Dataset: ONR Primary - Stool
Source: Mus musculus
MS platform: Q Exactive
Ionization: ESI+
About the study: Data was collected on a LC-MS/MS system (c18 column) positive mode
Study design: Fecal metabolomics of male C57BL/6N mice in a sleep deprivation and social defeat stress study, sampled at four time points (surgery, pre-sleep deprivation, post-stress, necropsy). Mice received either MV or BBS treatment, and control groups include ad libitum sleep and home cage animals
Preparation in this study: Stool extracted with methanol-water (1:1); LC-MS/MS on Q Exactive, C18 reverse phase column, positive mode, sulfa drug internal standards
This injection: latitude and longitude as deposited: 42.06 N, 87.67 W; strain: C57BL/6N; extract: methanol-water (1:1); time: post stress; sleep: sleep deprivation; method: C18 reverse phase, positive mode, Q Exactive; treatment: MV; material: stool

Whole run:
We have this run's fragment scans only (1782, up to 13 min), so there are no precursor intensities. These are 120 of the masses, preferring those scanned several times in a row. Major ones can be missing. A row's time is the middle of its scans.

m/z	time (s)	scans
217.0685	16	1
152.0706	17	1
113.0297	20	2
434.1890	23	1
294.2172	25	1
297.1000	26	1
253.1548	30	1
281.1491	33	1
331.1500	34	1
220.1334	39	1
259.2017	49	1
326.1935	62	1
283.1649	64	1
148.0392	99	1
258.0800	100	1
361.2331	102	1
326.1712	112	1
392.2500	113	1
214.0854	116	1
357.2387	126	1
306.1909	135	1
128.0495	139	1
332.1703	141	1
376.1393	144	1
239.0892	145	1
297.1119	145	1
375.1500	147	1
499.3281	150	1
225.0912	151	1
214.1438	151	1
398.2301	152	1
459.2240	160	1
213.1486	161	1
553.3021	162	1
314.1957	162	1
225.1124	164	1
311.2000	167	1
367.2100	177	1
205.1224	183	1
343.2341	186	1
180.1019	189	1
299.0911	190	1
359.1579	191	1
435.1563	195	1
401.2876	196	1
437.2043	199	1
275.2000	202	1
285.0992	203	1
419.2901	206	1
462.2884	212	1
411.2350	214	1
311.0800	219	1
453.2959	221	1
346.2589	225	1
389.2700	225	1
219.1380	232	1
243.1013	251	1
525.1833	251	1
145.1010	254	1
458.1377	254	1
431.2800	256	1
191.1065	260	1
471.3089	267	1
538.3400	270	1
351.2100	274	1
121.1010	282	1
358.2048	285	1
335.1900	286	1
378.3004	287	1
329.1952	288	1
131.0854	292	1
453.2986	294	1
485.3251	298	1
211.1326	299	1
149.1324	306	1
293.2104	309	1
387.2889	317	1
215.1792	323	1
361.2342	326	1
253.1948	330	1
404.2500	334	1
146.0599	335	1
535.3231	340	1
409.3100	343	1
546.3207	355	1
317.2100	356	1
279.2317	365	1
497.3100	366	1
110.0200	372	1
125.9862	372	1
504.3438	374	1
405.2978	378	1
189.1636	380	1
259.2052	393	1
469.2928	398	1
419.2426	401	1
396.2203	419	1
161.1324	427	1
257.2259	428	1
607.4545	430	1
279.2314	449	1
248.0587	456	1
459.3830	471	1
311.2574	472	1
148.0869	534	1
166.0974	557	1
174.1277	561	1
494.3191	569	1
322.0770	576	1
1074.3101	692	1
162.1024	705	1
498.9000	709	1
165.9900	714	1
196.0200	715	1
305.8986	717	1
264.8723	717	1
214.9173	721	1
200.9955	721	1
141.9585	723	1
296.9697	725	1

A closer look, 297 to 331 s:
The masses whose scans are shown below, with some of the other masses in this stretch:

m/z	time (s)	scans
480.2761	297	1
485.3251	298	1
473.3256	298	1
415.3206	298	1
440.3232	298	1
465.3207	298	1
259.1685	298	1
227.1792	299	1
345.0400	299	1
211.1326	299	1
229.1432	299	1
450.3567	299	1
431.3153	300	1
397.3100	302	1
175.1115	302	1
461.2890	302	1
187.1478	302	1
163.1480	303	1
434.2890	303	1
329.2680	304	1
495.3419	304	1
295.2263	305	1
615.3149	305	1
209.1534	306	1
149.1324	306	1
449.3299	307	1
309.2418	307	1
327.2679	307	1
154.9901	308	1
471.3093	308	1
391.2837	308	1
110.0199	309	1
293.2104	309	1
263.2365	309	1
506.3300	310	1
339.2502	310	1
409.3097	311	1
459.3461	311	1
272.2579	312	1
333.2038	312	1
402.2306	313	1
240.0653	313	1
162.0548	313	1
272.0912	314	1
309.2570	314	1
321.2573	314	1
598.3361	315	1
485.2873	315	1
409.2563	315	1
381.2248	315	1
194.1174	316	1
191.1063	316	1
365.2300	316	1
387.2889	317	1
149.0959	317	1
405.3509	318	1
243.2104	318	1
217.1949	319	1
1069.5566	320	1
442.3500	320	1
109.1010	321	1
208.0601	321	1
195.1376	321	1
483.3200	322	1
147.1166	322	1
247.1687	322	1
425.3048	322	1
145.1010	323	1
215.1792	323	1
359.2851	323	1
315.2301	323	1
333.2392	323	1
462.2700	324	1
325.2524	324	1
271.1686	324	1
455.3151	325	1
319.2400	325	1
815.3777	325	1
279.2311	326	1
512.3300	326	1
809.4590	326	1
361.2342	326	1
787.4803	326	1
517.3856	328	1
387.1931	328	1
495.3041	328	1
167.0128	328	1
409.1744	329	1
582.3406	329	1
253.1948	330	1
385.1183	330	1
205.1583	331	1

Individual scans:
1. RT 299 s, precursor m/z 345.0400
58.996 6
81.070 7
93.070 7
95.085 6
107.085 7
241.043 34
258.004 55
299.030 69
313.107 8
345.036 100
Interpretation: By mass alone: 107.085 C8H11+, 95.085 C7H11+, 93.070 C7H9+, 81.070 C6H9+. No confident formula. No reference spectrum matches.

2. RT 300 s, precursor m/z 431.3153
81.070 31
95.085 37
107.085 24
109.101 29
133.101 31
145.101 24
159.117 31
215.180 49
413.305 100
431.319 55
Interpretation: Assigned ions: 413.305 C27H41O3+, 215.180 C16H23+. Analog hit: Deoxycholic acid | CC(CCC(=O)O)C1CCC2C3CCC4CC(O)CCC4(C)C3CC(O)C12C | [M+H-H2O]+ | delta +56.0262 | +C3H4O. Ion formula C27H43O4+. The formula is firmer than the structure.

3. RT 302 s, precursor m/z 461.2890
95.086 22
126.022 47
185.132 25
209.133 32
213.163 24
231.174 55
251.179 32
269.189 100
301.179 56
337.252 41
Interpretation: Assigned product ions: 301.179 C19H25O3+, 269.189 C19H25O+. Ion formula C27H41O6+; adduct and structure open. Class: Steroids and steroid derivatives.

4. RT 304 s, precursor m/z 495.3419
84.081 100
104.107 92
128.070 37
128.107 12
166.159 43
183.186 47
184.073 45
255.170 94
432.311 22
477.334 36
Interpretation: Precursor loses H2O to 477.334. Ranked ion formulas (unconfirmed): C27H47N2O6+, score 0.85. Top candidate: [M+H]+ of C27H46N2O6. If C27H47N2O6+: assigned ions: 255.170 C13H23N2O3+, 84.081 C5H10N+. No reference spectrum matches.

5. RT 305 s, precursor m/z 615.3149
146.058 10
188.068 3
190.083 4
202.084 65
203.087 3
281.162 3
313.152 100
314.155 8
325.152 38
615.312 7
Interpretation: Fragments: 202.084 C10H13NNaO2+, 146.058 C7H9NNaO+. Likely Urobilinogen, CCC1=C(C)C(Cc2[nH]c(Cc3[nH]c(CC4NC(=O)C(C)=C4CC)c(C)c3CCC(=O)O)c(CCC(=O)O)c2C)NC1=O (C33H44N4O6, [M+Na]+). Class: Tetrapyrroles and derivatives.
Ranked candidates for C33H44N4O6 [M+Na]+: 0.74 Urobilinogen, CCC1=C(C)C(Cc2[nH]c(Cc3[nH]c(CC4NC(=O)C(C)=C4CC)c(C)c3CCC(=O)O)c(CCC(=O)O)c2C)NC1=O; 0.08 CCC1=C(C)C(Cc2[nH]c(Cc3[nH]c(CC4NC(=O)C(CC)=C4C)c(C)c3CCC(=O)O)c(CCC(=O)O)c2C)NC1=O; 0.18 not listed

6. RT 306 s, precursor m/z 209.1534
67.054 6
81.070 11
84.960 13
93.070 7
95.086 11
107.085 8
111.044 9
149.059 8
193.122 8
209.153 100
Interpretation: Assigned product ions: 193.122 C12H17O2+, 111.044 C6H7O2+, 107.085 C8H11+, 95.086 C7H11+, 93.070 C7H9+, 81.070 C6H9+. Ion formula C13H21O2+; adduct and structure open.

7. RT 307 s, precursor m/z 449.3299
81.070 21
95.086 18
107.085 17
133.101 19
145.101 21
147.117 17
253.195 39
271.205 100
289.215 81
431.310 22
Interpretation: By mass alone: 147.117 C11H15+, 145.101 C11H13+, 133.101 C10H13+, 95.086 C7H11+, 81.070 C6H9+. No confident formula. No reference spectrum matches.

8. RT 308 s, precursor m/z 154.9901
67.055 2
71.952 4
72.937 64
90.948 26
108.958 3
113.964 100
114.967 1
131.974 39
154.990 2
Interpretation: Likely inorganic or metal-containing ion.

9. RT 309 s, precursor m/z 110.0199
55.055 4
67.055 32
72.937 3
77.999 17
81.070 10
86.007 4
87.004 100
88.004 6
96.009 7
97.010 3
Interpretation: No confident formula. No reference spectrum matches.

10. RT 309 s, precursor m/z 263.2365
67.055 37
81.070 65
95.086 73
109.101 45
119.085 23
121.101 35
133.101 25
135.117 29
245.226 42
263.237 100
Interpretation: Precursor loses H2O to 245.226. Assigned product ions: 245.226 C18H29+, 109.101 C8H13+, 95.086 C7H11+, 81.070 C6H9+. Ion formula C18H31O+; adduct and structure open. Class: Fatty Acyls.

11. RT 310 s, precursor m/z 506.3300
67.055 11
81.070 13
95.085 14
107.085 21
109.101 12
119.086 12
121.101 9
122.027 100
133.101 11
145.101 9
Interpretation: Ranked ion formulas (unconfirmed): C29H48NO4S+, score 0.60. If C29H48NO4S+: assigned product ions: 122.027 C3H8NO2S+, 119.086 C9H11+, 109.101 C8H13+, 107.085 C8H11+, 95.085 C7H11+, 81.070 C6H9+. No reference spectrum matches.

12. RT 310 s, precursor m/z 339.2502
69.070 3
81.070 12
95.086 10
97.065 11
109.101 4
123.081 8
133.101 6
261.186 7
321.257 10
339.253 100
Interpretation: Assigned ions: 97.065 C6H9O+, 95.086 C7H11+, 81.070 C6H9+. Ion formula probably C20H35O4+.

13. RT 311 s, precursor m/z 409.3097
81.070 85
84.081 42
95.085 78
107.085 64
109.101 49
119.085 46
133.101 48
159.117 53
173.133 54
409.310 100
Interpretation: By mass alone: 173.133 C13H17+, 159.117 C12H15+, 107.085 C8H11+, 95.085 C7H11+, 81.070 C6H9+. No confident formula. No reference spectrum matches.

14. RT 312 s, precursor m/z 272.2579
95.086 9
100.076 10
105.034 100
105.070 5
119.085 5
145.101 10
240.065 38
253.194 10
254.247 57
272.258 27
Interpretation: Precursor loses H2O to 254.247. Fragment formulas: 254.247 C16H32NO+, 119.085 C9H11+, 100.076 C5H10NO+, 95.086 C7H11+. Ion C16H34NO2+, likely [M+H]+ of C16H33NO2; structure open.

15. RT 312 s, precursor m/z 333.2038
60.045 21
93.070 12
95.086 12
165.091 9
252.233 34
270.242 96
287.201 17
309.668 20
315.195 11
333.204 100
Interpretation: Precursor loses H2O to 315.195. Ion formula probably C18H30NaO4+. This scan alone may not settle the call.

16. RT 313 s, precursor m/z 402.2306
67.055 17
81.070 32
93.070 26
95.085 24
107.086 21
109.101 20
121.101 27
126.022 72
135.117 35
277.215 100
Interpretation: Fragments: 277.215 C18H29O2+, 126.022 C2H8NO3S+. Tentatively the lipid FA 18:3;O amide of taurine (C20H35NO5S, [M+H]+).

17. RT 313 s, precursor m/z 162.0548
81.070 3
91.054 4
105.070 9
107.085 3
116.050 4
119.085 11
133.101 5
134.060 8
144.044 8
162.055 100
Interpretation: Precursor loses H2O to 144.044, CO to 134.060, CH2O2 to 116.050. Peaks explained: 144.044 C9H6NO+, 134.060 C8H8NO+. Ion C9H8NO2+, likely [M+H]+ of C9H7NO2; structure open.

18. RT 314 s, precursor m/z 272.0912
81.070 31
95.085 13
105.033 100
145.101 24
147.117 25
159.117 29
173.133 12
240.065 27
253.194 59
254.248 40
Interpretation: Precursor loses CH4O to 240.065. Fragment formulas: 240.065 C14H10NO3+, 105.033 C7H5O+, 81.070 C6H9+. Ion C15H14NO4+, likely [M+H]+ of C15H13NO4; structure open.

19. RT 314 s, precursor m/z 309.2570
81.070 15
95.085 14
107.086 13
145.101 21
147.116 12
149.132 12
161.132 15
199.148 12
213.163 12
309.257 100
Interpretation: Assigned product ions: 161.132 C12H17+, 145.101 C11H13+, 95.085 C7H11+, 81.070 C6H9+. Ion C23H33+, likely [M+H-2H2O]+ of C23H36O2; structure open.

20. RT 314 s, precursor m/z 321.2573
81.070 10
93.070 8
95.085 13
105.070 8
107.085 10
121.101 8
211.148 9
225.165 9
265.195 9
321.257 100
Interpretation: Precursor loses C4H8 to 265.195. Fragment formulas: 265.195 C20H25+, 211.148 C16H19+, 121.101 C9H13+, 107.085 C8H11+, 95.085 C7H11+, 81.070 C6H9+. Ion formula probably C24H33+.

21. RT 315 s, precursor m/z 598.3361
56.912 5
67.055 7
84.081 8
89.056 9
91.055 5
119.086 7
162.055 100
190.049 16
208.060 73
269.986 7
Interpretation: Ranked ion formulas (unconfirmed): C34H48NO8+, score 0.63; C27H53NO11P+, score 0.12. If C34H48NO8+: assigned product ions: 208.060 C10H10NO4+, 190.049 C10H8NO3+, 162.055 C9H8NO2+, 119.086 C9H11+, 84.081 C5H10N+, 67.055 C5H7+. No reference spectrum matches.

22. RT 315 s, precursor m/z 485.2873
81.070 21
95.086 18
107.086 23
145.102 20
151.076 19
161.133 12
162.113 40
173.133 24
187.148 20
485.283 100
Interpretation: By mass alone: 173.133 C13H17+, 162.113 C7H16NO3+, 145.102 C11H13+, 107.086 C8H11+, 81.070 C6H9+. No confident formula. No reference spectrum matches.

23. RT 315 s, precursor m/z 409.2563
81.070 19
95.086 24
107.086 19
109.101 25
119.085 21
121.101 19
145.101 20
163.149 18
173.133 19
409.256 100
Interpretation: By mass alone: 173.133 C13H17+, 145.101 C11H13+, 119.085 C9H11+, 109.101 C8H13+, 95.086 C7H11+. No confident formula. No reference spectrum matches.

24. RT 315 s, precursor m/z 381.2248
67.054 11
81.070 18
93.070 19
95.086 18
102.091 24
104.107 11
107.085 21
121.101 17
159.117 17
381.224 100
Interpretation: Ion formula probably C19H34NaO6+. Another ion of the same compound would help confirm this.

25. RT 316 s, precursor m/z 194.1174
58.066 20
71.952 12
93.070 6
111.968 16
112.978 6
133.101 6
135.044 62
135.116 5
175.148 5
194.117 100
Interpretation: Precursor loses C3H9N to 135.044. Fragments: 135.044 C8H7O2+, 93.070 C7H9+, 58.066 C3H8N+. Ion C11H16NO2+, likely [M]+ of C11H16NO2; structure open.
Ranked candidates for C11H16NO2 [M]+: 0.48 (4-carboxyphenyl)methyl-trimethylazanium, C[N+](C)(C)Cc1ccc(C(=O)O)cc1; 0.03 (3-carboxyphenyl)methyl-trimethylazanium, C[N+](C)(C)Cc1cccc(C(=O)O)c1; 0.49 not listed

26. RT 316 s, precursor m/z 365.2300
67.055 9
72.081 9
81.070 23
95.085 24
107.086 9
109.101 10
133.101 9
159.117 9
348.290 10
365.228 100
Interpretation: By mass alone: 133.101 C10H13+, 109.101 C8H13+, 107.086 C8H11+, 95.085 C7H11+, 81.070 C6H9+. No confident formula. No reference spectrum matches.

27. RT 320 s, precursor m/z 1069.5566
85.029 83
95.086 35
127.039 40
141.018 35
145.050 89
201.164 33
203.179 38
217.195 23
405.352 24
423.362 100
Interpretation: Fragment formulas: 423.362 C30H47O+, 145.050 C6H9O4+. [M+H]+ of C54H84O21; probably Soyasaponin bg, CC1=C(O)C(=O)CC(OC2CC(C)(C)CC3C4=CCC5C6(C)CCC(OC7OC(C(=O)O)C(O)C(O)C7OC7OC(CO)C(O)C(O)C7OC7OC(C)C(O)C(O)C7O)C(C)(CO)C6CCC5(C)C4(C)CCC23C)O1 or a near isomer.
Ranked candidates: 0.21 Soyasaponin bg, CC1=C(O)C(=O)CC(OC2CC(C)(C)CC3C4=CCC5C6(C)CCC(OC7OC(C(=O)O)C(O)C(O)C7OC7OC(CO)C(O)C(O)C7OC7OC(C)C(O)C(O)C7O)C(C)(CO)C6CCC5(C)C4(C)CCC23C)O1 as [M+H]+; 0.03 Primulic acid, CC1OC(OC2C(OC3CCC4(C)C(CCC5(C)C4CC=C4C6CC(C)(C)CCC6(CO)C(O)CC45C)C3(C)C)OC(C(=O)O)C(OC3OC(COC4OC(CO)C(O)C(O)C4O)C(O)C(O)C3O)C2O)C(O)C(O)C1O as [M+H-2H2O]+; 0.76 not listed

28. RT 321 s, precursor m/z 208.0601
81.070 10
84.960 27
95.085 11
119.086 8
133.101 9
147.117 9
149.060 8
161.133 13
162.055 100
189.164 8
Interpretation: Precursor loses CH2O2 to 162.055. Assigned ions: 162.055 C9H8NO2+, 149.060 C9H9O2+. Ion C10H10NO4+, likely [M+H]+ of C10H9NO4; structure open.

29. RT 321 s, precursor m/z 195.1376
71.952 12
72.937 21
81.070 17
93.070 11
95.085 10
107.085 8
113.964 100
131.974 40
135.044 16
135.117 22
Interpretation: Precursor loses C2H4O2 to 135.117. Assigned product ions: 135.117 C10H15+, 81.070 C6H9+. Ion C12H19O2+, likely [M+H]+ of C12H18O2; structure open. Some main peaks are unassigned, so the spectrum may be mixed.

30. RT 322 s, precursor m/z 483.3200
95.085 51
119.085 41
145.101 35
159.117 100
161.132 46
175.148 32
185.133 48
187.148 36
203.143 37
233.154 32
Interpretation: Ion formula probably C29H43N2O4+. This scan alone may not settle the call.

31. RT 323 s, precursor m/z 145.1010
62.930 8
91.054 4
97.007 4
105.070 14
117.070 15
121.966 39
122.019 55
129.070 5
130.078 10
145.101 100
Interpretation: Precursor loses C2H4 to 117.070. Ion formula probably C11H13+. May be an in-source fragment.

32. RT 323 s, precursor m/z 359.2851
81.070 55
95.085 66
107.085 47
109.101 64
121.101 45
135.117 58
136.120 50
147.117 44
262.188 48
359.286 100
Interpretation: By mass alone: 135.117 C10H15+, 109.101 C8H13+, 107.085 C8H11+, 95.085 C7H11+, 81.070 C6H9+. No confident formula. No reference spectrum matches.

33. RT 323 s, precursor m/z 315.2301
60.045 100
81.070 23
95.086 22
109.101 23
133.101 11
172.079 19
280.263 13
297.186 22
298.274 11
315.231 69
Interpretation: Ion formula probably C19H32NaO2+. This scan alone may not settle the call.

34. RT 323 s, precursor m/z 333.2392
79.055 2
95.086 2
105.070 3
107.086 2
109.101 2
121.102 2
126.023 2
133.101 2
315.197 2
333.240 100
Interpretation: [M+Na]+ of C19H34O3; probably S-Methoprene, COC(C)(C)CCCC(C)CC=CC(C)=CC(=O)OC(C)C or a near isomer. This scan alone may not settle the call.
Ranked candidates for C19H34O3 [M+Na]+: 0.39 S-Methoprene, COC(C)(C)CCCC(C)CC=CC(C)=CC(=O)OC(C)C; 0.61 not listed

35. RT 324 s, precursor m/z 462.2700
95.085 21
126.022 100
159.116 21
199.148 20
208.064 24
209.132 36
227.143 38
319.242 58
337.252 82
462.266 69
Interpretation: Ion formula probably C26H40NO4S+.

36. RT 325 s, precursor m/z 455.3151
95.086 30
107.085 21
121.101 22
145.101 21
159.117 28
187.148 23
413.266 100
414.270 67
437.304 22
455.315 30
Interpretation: Precursor loses H2O to 437.304. Ion formula C29H43O4+; adduct and structure open. This scan alone may not settle the call.

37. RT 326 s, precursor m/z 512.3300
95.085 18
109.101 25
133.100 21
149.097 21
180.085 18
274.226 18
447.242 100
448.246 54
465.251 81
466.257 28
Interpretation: By mass alone: 149.097 C10H13O+, 133.100 C10H13+, 109.101 C8H13+, 95.085 C7H11+. No confident formula. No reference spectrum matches.

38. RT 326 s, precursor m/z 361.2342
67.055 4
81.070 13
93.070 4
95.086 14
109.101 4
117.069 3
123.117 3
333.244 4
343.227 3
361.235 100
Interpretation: Assigned ions: 109.101 C8H13+, 95.086 C7H11+, 81.070 C6H9+. Ion C20H34NaO4+, likely [M+Na]+ of C20H34O4; structure open.

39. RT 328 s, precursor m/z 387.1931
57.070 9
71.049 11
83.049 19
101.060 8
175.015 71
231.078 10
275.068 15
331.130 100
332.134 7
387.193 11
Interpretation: Precursor loses C4H8 to 331.130. Fragments: 331.130 C17H19N2O5+, 275.068 C13H11N2O5+, 83.049 C5H7O+, 71.049 C4H7O+. Ion formula probably C21H27N2O5+.

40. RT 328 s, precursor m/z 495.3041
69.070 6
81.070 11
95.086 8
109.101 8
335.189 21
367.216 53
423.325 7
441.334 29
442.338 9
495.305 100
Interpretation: By mass alone: 109.101 C8H13+, 95.086 C7H11+, 81.070 C6H9+, 69.070 C5H9+. No confident formula. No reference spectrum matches.

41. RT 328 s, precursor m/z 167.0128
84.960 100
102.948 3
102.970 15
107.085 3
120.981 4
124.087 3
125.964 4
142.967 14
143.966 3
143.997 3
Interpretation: Likely inorganic or metal-containing ion.

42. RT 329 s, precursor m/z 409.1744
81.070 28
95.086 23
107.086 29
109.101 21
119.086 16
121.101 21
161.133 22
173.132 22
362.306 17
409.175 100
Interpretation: Ion formula probably C21H26N2NaO5+. Another ion of the same compound would help confirm this.

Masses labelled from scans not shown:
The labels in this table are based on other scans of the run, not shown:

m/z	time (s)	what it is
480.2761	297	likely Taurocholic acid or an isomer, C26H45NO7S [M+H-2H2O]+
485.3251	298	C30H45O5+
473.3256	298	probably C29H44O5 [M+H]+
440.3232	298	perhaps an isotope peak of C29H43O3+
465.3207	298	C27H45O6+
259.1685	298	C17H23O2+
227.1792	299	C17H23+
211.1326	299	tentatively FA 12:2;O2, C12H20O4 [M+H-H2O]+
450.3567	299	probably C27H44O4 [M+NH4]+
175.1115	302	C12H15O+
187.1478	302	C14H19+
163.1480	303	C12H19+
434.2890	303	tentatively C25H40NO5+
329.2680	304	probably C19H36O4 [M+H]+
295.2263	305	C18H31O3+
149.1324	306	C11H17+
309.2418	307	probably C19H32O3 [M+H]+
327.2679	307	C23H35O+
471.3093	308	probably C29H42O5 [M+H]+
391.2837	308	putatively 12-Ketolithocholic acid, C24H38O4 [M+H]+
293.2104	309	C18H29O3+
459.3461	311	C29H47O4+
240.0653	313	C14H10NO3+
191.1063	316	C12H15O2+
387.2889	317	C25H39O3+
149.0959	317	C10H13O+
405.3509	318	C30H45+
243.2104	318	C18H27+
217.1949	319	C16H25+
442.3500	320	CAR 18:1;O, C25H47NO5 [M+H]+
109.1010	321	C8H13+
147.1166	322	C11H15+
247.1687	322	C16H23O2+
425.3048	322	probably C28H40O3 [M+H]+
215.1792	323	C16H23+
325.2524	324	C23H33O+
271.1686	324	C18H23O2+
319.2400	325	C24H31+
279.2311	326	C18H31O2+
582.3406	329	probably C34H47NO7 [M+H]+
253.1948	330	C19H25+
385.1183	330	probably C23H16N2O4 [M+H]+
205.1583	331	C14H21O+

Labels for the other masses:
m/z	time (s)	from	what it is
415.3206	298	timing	probably [M+H-H2O]+ of the molecule that gives 450.3567 (C27H44O4)
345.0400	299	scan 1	unlabelled
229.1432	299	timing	probably [M+H]+ of the molecule that gives 211.1326 (tentatively FA 12:2;O2)
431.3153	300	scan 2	C27H43O4+
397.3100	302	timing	probably [M+H-2H2O]+ of the molecule that gives 450.3567 (C27H44O4)
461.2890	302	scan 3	C27H41O6+
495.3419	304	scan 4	unlabelled
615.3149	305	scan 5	likely Urobilinogen, C33H44N4O6 [M+Na]+
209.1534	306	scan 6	C13H21O2+
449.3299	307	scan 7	unlabelled
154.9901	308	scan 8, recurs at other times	probably an inorganic or metal-containing ion (perhaps background, or a peak's tail)
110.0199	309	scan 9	unlabelled
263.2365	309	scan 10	C18H31O+
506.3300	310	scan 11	unlabelled
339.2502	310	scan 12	tentatively C20H35O4+
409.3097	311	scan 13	unlabelled
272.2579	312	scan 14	probably C16H33NO2 [M+H]+
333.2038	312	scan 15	tentatively C18H30NaO4+
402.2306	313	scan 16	tentatively FA 18:3;O amide of taurine, C20H35NO5S [M+H]+
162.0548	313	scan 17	probably C9H7NO2 [M+H]+
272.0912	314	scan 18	probably C15H13NO4 [M+H]+
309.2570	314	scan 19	probably C23H36O2 [M+H-2H2O]+
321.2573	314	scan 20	tentatively C24H33+
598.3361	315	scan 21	unlabelled
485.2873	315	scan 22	unlabelled
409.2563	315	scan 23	unlabelled
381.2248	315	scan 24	tentatively C19H34NaO6+
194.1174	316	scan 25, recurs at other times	probably C11H16NO2 [M]+ (perhaps background, or a peak's tail)
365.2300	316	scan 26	unlabelled
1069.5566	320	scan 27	likely Soyasaponin bg or an isomer, C54H84O21 [M+H]+
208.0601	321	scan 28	probably C10H9NO4 [M+H]+
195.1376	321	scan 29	probably C12H18O2 [M+H]+ (the spectrum may be mixed)
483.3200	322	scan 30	tentatively C29H43N2O4+
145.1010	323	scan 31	tentatively C11H13+
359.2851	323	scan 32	unlabelled
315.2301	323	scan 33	tentatively C19H32NaO2+
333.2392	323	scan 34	likely S-Methoprene or an isomer, C19H34O3 [M+Na]+
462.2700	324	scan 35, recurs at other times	tentatively C26H40NO4S+ (perhaps background, or a peak's tail)
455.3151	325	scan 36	probably C29H43O4+
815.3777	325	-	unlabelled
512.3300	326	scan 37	unlabelled
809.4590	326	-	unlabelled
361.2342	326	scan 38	probably C20H34O4 [M+Na]+
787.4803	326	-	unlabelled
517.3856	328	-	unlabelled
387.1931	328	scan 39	tentatively C21H27N2O5+
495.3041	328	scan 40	unlabelled
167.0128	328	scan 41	probably an inorganic or metal-containing ion
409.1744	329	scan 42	tentatively C21H26N2NaO5+

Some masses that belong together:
- At 299 s, 2 masses probably come from one molecule, tentatively FA 12:2;O2 (C12H20O4): 211.1326 [M+H-H2O]+ and 229.1432 [M+H]+.
- At 299 s, 3 masses probably come from one molecule, C27H44O4: 450.3567 [M+NH4]+, 415.3206 [M+H-H2O]+ and 397.3100 [M+H-2H2O]+.